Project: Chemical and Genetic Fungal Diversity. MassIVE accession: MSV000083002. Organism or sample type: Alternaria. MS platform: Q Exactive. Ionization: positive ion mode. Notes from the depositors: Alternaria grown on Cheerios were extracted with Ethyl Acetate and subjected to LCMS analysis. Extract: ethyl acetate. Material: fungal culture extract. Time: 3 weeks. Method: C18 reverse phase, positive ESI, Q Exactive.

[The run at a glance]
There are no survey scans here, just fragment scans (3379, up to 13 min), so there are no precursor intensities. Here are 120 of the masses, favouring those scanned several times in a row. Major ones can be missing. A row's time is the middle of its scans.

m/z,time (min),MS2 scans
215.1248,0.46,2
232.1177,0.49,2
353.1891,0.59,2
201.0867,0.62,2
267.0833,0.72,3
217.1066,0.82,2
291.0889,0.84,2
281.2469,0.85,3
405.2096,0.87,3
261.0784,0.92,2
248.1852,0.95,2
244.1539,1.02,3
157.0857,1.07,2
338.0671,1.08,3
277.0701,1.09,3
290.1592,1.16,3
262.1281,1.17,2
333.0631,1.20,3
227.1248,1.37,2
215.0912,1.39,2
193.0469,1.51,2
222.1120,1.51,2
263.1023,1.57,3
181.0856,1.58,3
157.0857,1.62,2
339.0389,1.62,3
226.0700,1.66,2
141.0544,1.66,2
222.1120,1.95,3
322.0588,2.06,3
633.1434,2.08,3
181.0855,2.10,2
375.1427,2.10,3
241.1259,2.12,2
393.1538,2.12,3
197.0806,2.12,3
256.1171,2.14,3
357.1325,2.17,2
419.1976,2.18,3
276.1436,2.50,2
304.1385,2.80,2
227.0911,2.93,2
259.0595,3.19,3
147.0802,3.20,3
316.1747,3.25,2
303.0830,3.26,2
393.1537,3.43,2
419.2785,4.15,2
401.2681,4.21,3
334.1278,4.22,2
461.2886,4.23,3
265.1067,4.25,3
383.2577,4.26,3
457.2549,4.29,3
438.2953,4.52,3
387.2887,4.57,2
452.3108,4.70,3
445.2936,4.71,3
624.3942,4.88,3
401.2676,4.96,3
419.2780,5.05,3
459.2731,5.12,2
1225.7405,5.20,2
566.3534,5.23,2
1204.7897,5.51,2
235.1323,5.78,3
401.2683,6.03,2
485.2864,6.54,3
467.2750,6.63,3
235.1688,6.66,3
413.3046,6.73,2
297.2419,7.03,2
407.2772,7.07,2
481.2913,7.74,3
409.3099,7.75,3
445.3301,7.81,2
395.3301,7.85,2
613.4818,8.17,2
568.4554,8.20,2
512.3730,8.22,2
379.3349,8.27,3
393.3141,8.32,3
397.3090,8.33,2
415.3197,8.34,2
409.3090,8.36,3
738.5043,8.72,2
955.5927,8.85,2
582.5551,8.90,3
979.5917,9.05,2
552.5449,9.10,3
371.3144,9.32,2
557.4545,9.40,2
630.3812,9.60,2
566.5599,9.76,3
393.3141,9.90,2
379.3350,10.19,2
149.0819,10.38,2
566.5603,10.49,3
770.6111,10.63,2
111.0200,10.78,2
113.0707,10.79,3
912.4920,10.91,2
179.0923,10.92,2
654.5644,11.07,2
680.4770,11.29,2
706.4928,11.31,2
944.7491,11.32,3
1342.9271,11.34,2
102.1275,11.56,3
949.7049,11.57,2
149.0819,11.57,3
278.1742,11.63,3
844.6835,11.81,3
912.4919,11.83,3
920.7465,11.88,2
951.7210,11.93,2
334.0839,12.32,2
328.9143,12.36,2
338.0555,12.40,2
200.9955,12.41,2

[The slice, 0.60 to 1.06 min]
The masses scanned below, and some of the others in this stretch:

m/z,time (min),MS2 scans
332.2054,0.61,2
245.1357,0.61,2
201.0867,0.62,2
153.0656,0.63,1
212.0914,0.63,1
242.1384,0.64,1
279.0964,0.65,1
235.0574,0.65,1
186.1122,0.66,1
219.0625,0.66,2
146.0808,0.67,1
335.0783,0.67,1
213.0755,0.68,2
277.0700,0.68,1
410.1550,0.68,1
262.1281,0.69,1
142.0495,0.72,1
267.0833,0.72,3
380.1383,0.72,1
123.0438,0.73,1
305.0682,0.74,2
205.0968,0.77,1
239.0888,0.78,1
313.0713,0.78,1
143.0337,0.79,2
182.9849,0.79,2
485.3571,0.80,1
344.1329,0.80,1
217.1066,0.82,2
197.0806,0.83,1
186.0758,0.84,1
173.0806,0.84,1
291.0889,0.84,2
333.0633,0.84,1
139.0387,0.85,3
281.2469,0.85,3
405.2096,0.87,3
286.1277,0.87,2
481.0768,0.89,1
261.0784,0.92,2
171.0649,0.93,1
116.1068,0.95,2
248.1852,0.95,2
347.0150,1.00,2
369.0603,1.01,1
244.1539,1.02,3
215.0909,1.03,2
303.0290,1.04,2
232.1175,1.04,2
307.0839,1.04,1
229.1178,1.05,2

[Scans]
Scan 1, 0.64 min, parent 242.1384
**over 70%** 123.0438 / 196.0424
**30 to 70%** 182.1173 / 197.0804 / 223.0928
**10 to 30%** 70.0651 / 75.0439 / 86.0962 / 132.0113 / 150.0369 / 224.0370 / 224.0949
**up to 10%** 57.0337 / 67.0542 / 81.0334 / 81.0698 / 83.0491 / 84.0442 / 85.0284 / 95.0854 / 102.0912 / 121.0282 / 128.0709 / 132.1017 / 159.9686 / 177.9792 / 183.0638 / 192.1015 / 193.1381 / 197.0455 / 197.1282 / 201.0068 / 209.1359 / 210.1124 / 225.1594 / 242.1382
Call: Ion formula probably C12H20NO4+.
Annotated peaks: 57.0337 = C3H5O+ (loss of C9H15NO3) | 67.0542 = C5H7+ (loss of C7H13NO4) | 75.0439 = C3H7O2+ (loss of C9H13NO2) | 81.0334 = C5H5O+ (loss of C7H15NO3) | 81.0698 = C6H9+ (loss of C6H11NO4) | 83.0491 = C5H7O+ (loss of C7H13NO3) | 85.0284 = C4H5O2+ (loss of C8H15NO2) | 95.0854 = C7H11+ (loss of C5H9NO4) | 121.0282 = C7H5O2+ | 123.0438 = C7H7O2+ (loss of C5H13NO2) | 182.1173 = C10H16NO2+ (loss of C2H4O2) | 183.0638 = C9H11O4+ (loss of C3H9N) | 192.1015 = C11H14NO2+ | 197.0804 = C10H13O4+ (loss of C2H7N) | 210.1124 = C11H16NO3+ (loss of CH4O) | 242.1382 = precursor

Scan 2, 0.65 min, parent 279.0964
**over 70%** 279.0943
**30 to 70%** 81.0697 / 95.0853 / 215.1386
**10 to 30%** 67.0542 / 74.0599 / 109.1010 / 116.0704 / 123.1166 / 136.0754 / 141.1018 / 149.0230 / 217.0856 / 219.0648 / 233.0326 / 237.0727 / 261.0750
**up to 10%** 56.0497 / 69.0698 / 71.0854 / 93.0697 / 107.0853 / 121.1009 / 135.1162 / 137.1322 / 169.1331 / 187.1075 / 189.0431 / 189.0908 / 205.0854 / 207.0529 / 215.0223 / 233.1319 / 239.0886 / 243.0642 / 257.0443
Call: Low-mass fragments fit 141.1018 C7H13N2O+, 136.0754 C8H10NO+, 121.1009 C9H13+, 116.0704 C5H10NO2+, 109.1010 C8H13+, 107.0853 C8H11+, 95.0853 C7H11+, 93.0697 C7H9+, 81.0697 C6H9+, 74.0599 C3H8NO+, 71.0854 C5H11+, 69.0698 C5H9+, 67.0542 C5H7+, 56.0497 C3H6N+.

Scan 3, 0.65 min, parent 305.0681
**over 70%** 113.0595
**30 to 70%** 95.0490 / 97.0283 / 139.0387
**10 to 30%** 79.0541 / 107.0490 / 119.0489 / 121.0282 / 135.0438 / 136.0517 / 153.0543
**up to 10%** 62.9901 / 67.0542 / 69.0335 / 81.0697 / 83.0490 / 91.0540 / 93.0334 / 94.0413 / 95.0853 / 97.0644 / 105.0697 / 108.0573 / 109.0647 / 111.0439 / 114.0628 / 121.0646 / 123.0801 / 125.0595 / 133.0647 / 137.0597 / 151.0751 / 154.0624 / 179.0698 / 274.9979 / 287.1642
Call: C12H17O7S+; most likely C12H16O7S as [M+H]+. No structure assigned. This ion alone may not settle the call.
Annotated peaks: 62.9901 = CH3OS+ | 67.0542 = C5H7+ | 69.0335 = C4H5O+ | 79.0541 = C6H7+ | 83.0490 = C5H7O+ | 91.0540 = C7H7+ | 93.0334 = C6H5O+ | 95.0490 = C6H7O+ | 97.0283 = C5H5O2+ | 105.0697 = C8H9+ (loss of C4H8O7S) | 107.0490 = C7H7O+ (loss of C5H10O6S) | 109.0647 = C7H9O+ (loss of C5H8O6S) | 111.0439 = C6H7O2+ (loss of C6H10O5S) | 113.0595 = C6H9O2+ (loss of C6H8O5S) | 119.0489 = C8H7O+ (loss of C4H10O6S) | 121.0282 = C7H5O2+ (loss of C5H12O5S) | 125.0595 = C7H9O2+ (loss of C5H8O5S) | 133.0647 = C9H9O+ (loss of C3H8O6S) | 135.0438 = C8H7O2+ (loss of C4H10O5S) | 136.0517 = C8H8O2+• | 137.0597 = C8H9O2+ (loss of C4H8O5S) | 139.0387 = C7H7O3+ (loss of C5H10O4S) | 151.0751 = C9H11O2+ (loss of C3H6O5S) | 153.0543 = C8H9O3+ (loss of C4H8O4S) | 179.0698 = C10H11O3+ (loss of C2H6O4S)

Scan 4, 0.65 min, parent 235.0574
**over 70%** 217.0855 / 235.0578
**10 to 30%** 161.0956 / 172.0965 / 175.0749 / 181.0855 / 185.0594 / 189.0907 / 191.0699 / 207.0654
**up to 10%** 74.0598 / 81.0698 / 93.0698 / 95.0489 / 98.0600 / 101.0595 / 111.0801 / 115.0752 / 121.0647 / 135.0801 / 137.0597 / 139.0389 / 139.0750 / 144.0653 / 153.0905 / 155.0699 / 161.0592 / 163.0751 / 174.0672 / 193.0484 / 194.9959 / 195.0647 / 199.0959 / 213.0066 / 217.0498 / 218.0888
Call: Ion formula C10H12NaO5+; adduct and structure open. This ion alone may not settle the call.

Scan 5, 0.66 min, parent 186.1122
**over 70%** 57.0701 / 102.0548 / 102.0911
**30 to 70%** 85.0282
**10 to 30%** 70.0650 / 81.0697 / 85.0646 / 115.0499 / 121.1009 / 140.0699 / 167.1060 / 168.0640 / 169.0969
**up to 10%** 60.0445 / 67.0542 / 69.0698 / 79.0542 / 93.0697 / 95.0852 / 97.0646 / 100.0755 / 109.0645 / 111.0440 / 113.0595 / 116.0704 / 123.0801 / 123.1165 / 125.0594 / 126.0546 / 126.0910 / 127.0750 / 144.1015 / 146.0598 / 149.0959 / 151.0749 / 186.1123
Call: C9H16NO3+; most likely C9H15NO3 as [M+H]+. No structure assigned.
Possible structures for C9H15NO3 [M+H]+ (probability): CC(=O)CC(=O)NC(=O)CC(C)C (in silico), p=7% | 2-methyl-N-(3-oxobutanoyl)butanamide, CCC(C)C(=O)NC(=O)CC(C)=O, p=6% | N-(3-oxobutanoyl)pentanamide, CCCCC(=O)NC(=O)CC(C)=O, p=4% | not listed, p=83%
Annotated peaks: 57.0701 = C4H9+ (loss of C5H7NO3) | 60.0445 = C2H6NO+ (loss of C7H10O2) | 67.0542 = C5H7+ (loss of C4H9NO3) | 69.0698 = C5H9+ (loss of C4H7NO3) | 70.0650 = C4H8N+ (loss of C5H8O3) | 79.0542 = C6H7+ (loss of C3H9NO3) | 81.0697 = C6H9+ (loss of C3H7NO3) | 85.0282 = C4H5O2+ (loss of C5H11NO) | 85.0646 = C5H9O+ (loss of C4H7NO2) | 93.0697 = C7H9+ (loss of C2H7NO3) | 95.0852 = C7H11+ (loss of C2H5NO3) | 97.0646 = C6H9O+ (loss of C3H7NO2) | 100.0755 = C5H10NO+ (loss of C4H6O2) | 102.0548 = C4H8NO2+ (loss of C5H8O) | 102.0911 = C5H12NO+ (loss of C4H4O2) | 109.0645 = C7H9O+ (loss of C2H7NO2) | 111.0440 = C6H7O2+ (loss of C3H9NO) | 113.0595 = C6H9O2+ (loss of C3H7NO) | 116.0704 = C5H10NO2+ (loss of C4H6O) | 123.0801 = C8H11O+ (loss of CH5NO2) | 125.0594 = C7H9O2+ (loss of C2H7NO) | 126.0546 = C6H8NO2+ (loss of C3H8O) | 126.0910 = C7H12NO+ (loss of C2H4O2) | 127.0750 = C7H11O2+ (loss of C2H5NO) | 140.0699 = C7H10NO2+ (loss of C2H6O) | 144.1015 = C7H14NO2+ (loss of C2H2O) | 151.0749 = C9H11O2+ (loss of H2O + NH3) | 186.1123 = precursor

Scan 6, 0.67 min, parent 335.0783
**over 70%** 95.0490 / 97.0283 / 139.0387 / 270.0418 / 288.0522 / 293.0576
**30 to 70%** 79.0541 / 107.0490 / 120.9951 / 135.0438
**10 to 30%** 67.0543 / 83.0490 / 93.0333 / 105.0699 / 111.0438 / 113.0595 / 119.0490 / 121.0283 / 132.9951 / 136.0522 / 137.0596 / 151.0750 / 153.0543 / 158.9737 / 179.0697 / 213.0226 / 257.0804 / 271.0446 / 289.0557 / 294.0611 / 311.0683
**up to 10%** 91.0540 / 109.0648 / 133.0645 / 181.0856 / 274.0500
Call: Likely metal adduct ion.

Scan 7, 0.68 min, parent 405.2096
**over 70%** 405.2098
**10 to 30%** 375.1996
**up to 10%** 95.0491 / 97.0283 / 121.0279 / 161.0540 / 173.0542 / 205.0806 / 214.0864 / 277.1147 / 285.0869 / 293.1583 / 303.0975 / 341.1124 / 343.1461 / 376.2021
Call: Ion formula probably C18H30N4NaO5+.
Annotated peaks: 95.0491 = C6H7O+ | 97.0283 = C5H5O2+ | 121.0279 = C7H5O2+ | 205.0806 = C7H13N2O5+ | 214.0864 = C13H12NO2+ | 277.1147 = C12H18N2NaO4+ (loss of C6H12N2O) | 293.1583 = C12H22N4NaO3+ (loss of C6H8O2) | 375.1996 = C17H28N4NaO4+ (loss of CH2O) | 405.2098 = precursor

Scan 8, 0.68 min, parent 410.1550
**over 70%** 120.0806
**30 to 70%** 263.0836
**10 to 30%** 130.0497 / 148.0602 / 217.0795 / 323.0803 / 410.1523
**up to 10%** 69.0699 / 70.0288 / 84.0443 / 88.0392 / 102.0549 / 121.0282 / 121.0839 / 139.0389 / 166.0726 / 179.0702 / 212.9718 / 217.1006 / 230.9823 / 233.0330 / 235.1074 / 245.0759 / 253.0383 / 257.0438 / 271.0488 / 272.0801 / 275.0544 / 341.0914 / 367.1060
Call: Tentatively Phe-Asp-Glu, NC(Cc1ccccc1)C(=O)NC(CC(=O)O)C(=O)NC(CCC(=O)O)C(=O)O or a related isomer (C18H23N3O8, [M+H]+).
Annotated peaks: 70.0288 = C3H4NO+ | 84.0443 = C4H6NO+ | 102.0549 = C4H8NO2+ | 120.0806 = C8H10N+ | 121.0282 = C7H5O2+ | 130.0497 = C5H8NO3+ | 148.0602 = C5H10NO4+ | 217.1006 = C17H13+ | 235.1074 = C12H15N2O3+ (loss of C6H9NO5) | 245.0759 = C9H13N2O6+ (loss of C9H11NO2) | 410.1523 = precursor

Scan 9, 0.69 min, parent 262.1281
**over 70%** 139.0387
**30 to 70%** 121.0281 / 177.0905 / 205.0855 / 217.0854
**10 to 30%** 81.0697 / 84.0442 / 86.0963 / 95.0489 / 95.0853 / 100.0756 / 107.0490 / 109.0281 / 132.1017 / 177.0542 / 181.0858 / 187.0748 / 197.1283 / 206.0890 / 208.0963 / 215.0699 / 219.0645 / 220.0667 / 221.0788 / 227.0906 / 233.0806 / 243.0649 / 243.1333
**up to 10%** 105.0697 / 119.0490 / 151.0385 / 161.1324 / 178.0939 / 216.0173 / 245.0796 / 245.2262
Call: Ion formula probably C11H20NO6+.
Annotated peaks: 81.0697 = C6H9+ (loss of C5H11NO6) | 95.0489 = C6H7O+ (loss of C5H13NO5) | 95.0853 = C7H11+ (loss of C4H9NO6) | 105.0697 = C8H9+ | 107.0490 = C7H7O+ | 109.0281 = C6H5O2+ | 119.0490 = C8H7O+ | 121.0281 = C7H5O2+ | 139.0387 = C7H7O3+ | 151.0385 = C8H7O3+ | 177.0542 = C10H9O3+ | 181.0858 = C10H13O3+ | 208.0963 = C11H14NO3+ (loss of 3 H2O) | 227.0906 = C11H15O5+ (loss of H2O + NH3)

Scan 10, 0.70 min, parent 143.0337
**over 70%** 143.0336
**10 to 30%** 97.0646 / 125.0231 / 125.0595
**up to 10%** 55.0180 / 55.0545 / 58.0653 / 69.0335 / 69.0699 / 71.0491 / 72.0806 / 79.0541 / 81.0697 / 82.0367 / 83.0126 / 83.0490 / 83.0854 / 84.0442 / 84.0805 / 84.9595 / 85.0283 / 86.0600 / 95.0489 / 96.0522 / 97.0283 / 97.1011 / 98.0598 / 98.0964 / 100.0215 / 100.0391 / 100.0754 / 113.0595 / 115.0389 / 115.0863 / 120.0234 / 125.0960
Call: Precursor loses H2O to 125.0231, CO to 115.0389, CH2O2 to 97.0283, C2H4O2 to 83.0126. Low-mass fragments fit 125.0231 C6H5O3+, 115.0389 C5H7O3+, 97.0283 C5H5O2+, 95.0489 C6H7O+, 85.0283 C4H5O2+, 83.0490 C5H7O+, 83.0126 C4H3O2+, 71.0491 C4H7O+, 69.0335 C4H5O+, 55.0545 C4H7+, 55.0180 C3H3O+.

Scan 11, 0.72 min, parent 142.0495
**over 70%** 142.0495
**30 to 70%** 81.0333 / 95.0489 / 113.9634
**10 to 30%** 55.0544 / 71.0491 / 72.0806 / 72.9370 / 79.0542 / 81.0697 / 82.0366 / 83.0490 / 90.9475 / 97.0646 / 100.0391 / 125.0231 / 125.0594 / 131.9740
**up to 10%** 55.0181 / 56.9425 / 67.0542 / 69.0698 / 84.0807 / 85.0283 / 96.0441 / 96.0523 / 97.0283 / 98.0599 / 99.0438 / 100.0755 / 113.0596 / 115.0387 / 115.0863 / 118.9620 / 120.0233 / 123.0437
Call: Ion formula C6H8NO3+; adduct and structure open. A better scan would help confirm this.

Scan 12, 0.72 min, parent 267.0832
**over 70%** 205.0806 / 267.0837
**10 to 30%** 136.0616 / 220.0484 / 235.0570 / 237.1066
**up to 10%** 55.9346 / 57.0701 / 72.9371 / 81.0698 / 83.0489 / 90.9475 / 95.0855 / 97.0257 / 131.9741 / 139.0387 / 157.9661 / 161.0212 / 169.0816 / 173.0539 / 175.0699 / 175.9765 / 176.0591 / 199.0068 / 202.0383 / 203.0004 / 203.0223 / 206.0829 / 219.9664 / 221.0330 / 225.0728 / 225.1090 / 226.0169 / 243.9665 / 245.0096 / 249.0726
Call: Ion formula C11H16NaO6+; adduct and structure open. A better scan would help confirm this. Much of the strong signal is not assigned to this ion.

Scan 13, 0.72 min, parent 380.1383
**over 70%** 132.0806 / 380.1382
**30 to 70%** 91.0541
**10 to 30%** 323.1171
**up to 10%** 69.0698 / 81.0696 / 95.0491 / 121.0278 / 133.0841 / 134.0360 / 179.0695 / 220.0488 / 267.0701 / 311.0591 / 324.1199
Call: [M+H]+ of C24H17N3O2, probably Benzomalvin B, CN1C(=O)c2ccccc2-n2c(nc3ccccc3c2=O)C1=Cc1ccccc1. Class: Pyrimidodiazepines.
Possible structures for C24H17N3O2 [M+H]+ (probability): Benzomalvin B, CN1C(=O)c2ccccc2-n2c(nc3ccccc3c2=O)C1=Cc1ccccc1, p=70% | not listed, p=30%
Annotated peaks: 91.0541 = C7H7+ benzyl/tropylium | 95.0491 = C6H7O+ | 121.0278 = C7H5O2+ | 132.0806 = C9H10N+ | 323.1171 = C22H15N2O+ (loss of C2H3NO) | 380.1382 = precursor

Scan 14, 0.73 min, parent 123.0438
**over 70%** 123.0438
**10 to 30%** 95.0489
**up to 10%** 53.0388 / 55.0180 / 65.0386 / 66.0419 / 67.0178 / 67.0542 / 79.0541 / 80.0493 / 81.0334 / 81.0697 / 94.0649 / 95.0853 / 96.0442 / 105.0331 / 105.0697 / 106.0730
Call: Ion formula probably C7H7O2+.
Annotated peaks: 53.0388 = C4H5+ (loss of C3H2O2) | 55.0180 = C3H3O+ (loss of C4H4O) | 65.0386 = C5H5+ (loss of C2H2O2) | 67.0178 = C4H3O+ (loss of C3H4O) | 67.0542 = C5H7+ (loss of C2O2) | 79.0541 = C6H7+ (loss of CO2) | 81.0334 = C5H5O+ (loss of C2H2O) | 95.0489 = C6H7O+ (loss of CO) | 105.0331 = C7H5O+ (loss of H2O) | 123.0438 = precursor

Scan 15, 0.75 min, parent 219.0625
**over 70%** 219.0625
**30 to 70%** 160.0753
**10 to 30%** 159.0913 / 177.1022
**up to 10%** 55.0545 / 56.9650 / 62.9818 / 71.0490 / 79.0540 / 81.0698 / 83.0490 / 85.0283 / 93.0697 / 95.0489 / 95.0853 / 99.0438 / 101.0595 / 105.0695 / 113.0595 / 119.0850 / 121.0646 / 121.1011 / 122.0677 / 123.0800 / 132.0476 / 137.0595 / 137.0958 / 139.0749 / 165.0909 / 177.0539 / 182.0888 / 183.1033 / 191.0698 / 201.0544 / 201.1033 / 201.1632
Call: Ion formula probably C10H12NaO4+. A better scan would help confirm this.

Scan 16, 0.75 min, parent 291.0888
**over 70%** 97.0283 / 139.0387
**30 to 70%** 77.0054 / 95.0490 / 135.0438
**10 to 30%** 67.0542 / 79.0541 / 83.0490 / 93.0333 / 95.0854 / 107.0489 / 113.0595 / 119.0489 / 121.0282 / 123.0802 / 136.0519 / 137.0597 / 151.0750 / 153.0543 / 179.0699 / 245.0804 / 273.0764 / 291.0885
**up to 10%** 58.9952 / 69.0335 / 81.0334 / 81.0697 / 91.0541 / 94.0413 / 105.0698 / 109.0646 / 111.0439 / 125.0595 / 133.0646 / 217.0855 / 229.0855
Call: C12H19O6S+; most likely C12H18O6S as [M+H]+. No structure assigned.
Annotated peaks: 58.9952 = C2H3S+ | 67.0542 = C5H7+ | 69.0335 = C4H5O+ | 77.0054 = C2H5OS+ | 79.0541 = C6H7+ | 81.0334 = C5H5O+ | 81.0697 = C6H9+ | 83.0490 = C5H7O+ | 91.0541 = C7H7+ | 93.0333 = C6H5O+ (loss of C6H14O5S) | 95.0490 = C6H7O+ (loss of C6H12O5S) | 95.0854 = C7H11+ (loss of C5H8O6S) | 97.0283 = C5H5O2+ (loss of C7H14O4S) | 105.0698 = C8H9+ (loss of C4H10O6S) | 107.0489 = C7H7O+ (loss of C5H12O5S) | 109.0646 = C7H9O+ (loss of C5H10O5S) | 111.0439 = C6H7O2+ (loss of C6H12O4S) | 113.0595 = C6H9O2+ (loss of C6H10O4S) | 119.0489 = C8H7O+ | 121.0282 = C7H5O2+ | 123.0802 = C8H11O+ (loss of C4H8O5S) | 125.0595 = C7H9O2+ (loss of C5H10O4S) | 133.0646 = C9H9O+ | 135.0438 = C8H7O2+ | 136.0519 = C8H8O2+• | 137.0597 = C8H9O2+ (loss of C4H10O4S) | 139.0387 = C7H7O3+ (loss of C5H12O3S) | 151.0750 = C9H11O2+ (loss of C3H8O4S) | 153.0543 = C8H9O3+ (loss of C4H10O3S) | 179.0699 = C10H11O3+ | 291.0885 = precursor

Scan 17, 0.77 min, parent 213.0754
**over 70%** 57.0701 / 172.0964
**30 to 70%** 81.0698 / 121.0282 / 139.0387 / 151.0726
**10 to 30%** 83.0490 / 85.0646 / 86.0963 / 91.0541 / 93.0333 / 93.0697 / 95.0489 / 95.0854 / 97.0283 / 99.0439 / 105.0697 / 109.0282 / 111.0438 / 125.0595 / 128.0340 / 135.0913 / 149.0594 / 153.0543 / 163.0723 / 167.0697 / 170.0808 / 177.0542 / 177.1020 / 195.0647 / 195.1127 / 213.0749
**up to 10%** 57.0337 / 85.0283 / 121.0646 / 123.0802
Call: Precursor loses H2O to 195.0647, 2 H2O to 177.0542, C2H4O2 to 153.0543, CH2O2 + H2O to 149.0594. Low-mass fragments fit 153.0543 C8H9O3+, 139.0387 C7H7O3+, 135.0913 C8H11N2+, 125.0595 C7H9O2+, 123.0802 C8H11O+, 121.0646 C8H9O+, 111.0438 C6H7O2+, 109.0282 C6H5O2+, 105.0697 C8H9+, 99.0439 C5H7O2+, 97.0283 C5H5O2+, 95.0854 C7H11+, 95.0489 C6H7O+, 93.0697 C7H9+, 93.0333 C6H5O+, 91.0541 C7H7+, 85.0646 C5H9O+, 85.0283 C4H5O2+, 83.0490 C5H7O+, 81.0698 C6H9+, 57.0701 C4H9+, 57.0337 C3H5O+.

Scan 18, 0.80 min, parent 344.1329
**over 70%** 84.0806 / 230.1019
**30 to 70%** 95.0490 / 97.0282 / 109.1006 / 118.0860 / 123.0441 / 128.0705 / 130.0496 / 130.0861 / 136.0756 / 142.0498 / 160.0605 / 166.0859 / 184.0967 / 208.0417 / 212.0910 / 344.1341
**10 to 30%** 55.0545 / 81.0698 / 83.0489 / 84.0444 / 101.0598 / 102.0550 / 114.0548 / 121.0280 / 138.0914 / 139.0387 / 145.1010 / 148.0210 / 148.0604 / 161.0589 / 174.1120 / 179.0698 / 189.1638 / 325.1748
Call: Ion formula C15H22NO8+; adduct and structure open.
Annotated peaks: 55.0545 = C4H7+ | 81.0698 = C6H9+ | 83.0489 = C5H7O+ | 84.0444 = C4H6NO+ | 84.0806 = C5H10N+ | 95.0490 = C6H7O+ | 97.0282 = C5H5O2+ | 101.0598 = C5H9O2+ | 102.0550 = C4H8NO2+ | 109.1006 = C8H13+ | 114.0548 = C5H8NO2+ | 118.0860 = C5H12NO2+ | 121.0280 = C7H5O2+ | 123.0441 = C7H7O2+ | 128.0705 = C6H10NO2+ | 130.0496 = C5H8NO3+ | 130.0861 = C6H12NO2+ | 136.0756 = C8H10NO+ | 138.0914 = C8H12NO+ | 139.0387 = C7H7O3+ | 142.0498 = C6H8NO3+ | 145.1010 = C11H13+ (loss of C4H9NO8) | 148.0604 = C5H10NO4+ (loss of C10H12O4) | 160.0605 = C6H10NO4+ (loss of C9H12O4) | 161.0589 = C10H9O2+ (loss of C5H13NO6) | 166.0859 = C9H12NO2+ (loss of C6H10O6) | 174.1120 = C8H16NO3+ (loss of C7H6O5) | 179.0698 = C10H11O3+ (loss of C5H11NO5) | 184.0967 = C9H14NO3+ (loss of C6H8O5) | 212.0910 = C10H14NO4+ (loss of C5H8O4) | 230.1019 = C10H16NO5+ (loss of C5H6O3) | 344.1341 = precursor

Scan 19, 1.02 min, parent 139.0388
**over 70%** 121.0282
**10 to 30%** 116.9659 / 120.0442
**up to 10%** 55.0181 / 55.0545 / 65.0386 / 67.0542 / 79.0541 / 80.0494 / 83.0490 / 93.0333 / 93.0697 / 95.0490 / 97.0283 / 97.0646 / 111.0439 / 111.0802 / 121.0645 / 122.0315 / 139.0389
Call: Ion formula C7H7O3+; adduct and structure open.
Annotated peaks: 65.0386 = C5H5+ (loss of C2H2O3) | 83.0490 = C5H7O+ (loss of C2O2) | 93.0333 = C6H5O+ (loss of CH2O2) | 95.0490 = C6H7O+ (loss of CO2) | 97.0283 = C5H5O2+ (loss of C2H2O) | 111.0439 = C6H7O2+ (loss of CO) | 121.0282 = C7H5O2+ (loss of H2O) | 139.0389 = precursor

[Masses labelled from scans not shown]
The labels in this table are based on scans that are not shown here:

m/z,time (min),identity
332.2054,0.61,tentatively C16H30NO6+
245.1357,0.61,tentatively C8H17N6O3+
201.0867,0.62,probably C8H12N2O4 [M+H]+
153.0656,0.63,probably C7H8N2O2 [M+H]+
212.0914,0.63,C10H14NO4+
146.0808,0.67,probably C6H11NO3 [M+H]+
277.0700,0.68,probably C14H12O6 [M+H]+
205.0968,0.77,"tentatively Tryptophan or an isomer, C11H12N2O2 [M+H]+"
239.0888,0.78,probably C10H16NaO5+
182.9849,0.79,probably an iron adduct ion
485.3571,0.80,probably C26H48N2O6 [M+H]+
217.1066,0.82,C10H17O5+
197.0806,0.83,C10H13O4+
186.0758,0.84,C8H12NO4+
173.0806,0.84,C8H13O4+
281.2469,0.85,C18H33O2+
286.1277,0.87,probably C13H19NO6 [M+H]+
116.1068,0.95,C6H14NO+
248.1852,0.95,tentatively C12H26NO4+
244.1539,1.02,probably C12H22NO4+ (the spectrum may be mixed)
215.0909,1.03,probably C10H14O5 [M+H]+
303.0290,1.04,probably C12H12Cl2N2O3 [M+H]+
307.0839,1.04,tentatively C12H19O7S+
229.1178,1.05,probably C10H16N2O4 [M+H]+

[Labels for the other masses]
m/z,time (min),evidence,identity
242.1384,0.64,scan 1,tentatively C12H20NO4+
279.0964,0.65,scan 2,unknown
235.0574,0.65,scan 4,probably C10H12NaO5+
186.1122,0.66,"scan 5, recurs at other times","probably C9H15NO3 [M+H]+ (perhaps background, or a peak's tail)"
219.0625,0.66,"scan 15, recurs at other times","tentatively C10H12NaO4+ (perhaps background, or a peak's tail)"
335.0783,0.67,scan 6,probably a metal adduct ion
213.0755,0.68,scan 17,unknown
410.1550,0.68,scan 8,"tentatively Phe-Asp-Glu or an isomer, C18H23N3O8 [M+H]+"
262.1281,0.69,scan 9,tentatively C11H20NO6+
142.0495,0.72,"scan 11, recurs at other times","probably C6H8NO3+ (perhaps background, or a peak's tail)"
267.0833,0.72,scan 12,probably C11H16NaO6+ (the spectrum may be mixed)
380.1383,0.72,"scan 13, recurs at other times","likely Benzomalvin B, C24H17N3O2 [M+H]+ (perhaps background, or a peak's tail)"
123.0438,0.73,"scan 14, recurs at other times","tentatively C7H7O2+ (perhaps background, or a peak's tail)"
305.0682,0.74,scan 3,probably C12H16O7S [M+H]+
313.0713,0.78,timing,probably [M+Na]+ of the molecule that gives 291.0889 (C12H18O6S)
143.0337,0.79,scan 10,unknown
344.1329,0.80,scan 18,C15H22NO8+
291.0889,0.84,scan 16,probably C12H18O6S [M+H]+
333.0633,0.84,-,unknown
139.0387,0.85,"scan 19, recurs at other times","C7H7O3+ (perhaps background, or a peak's tail)"
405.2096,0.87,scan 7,tentatively C18H30N4NaO5+
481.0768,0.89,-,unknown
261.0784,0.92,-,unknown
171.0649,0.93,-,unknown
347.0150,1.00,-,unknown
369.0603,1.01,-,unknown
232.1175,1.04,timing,probably [M+NH4]+ of the molecule that gives 215.0909 (C10H14O5)

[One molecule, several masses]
- At 0.84 min, 2 masses probably come from one molecule, C12H18O6S: 291.0889 [M+H]+ and 313.0713 [M+Na]+.
- At 1.03 min, 2 masses probably come from one molecule, C10H14O5: 215.0909 [M+H]+ and 232.1175 [M+NH4]+.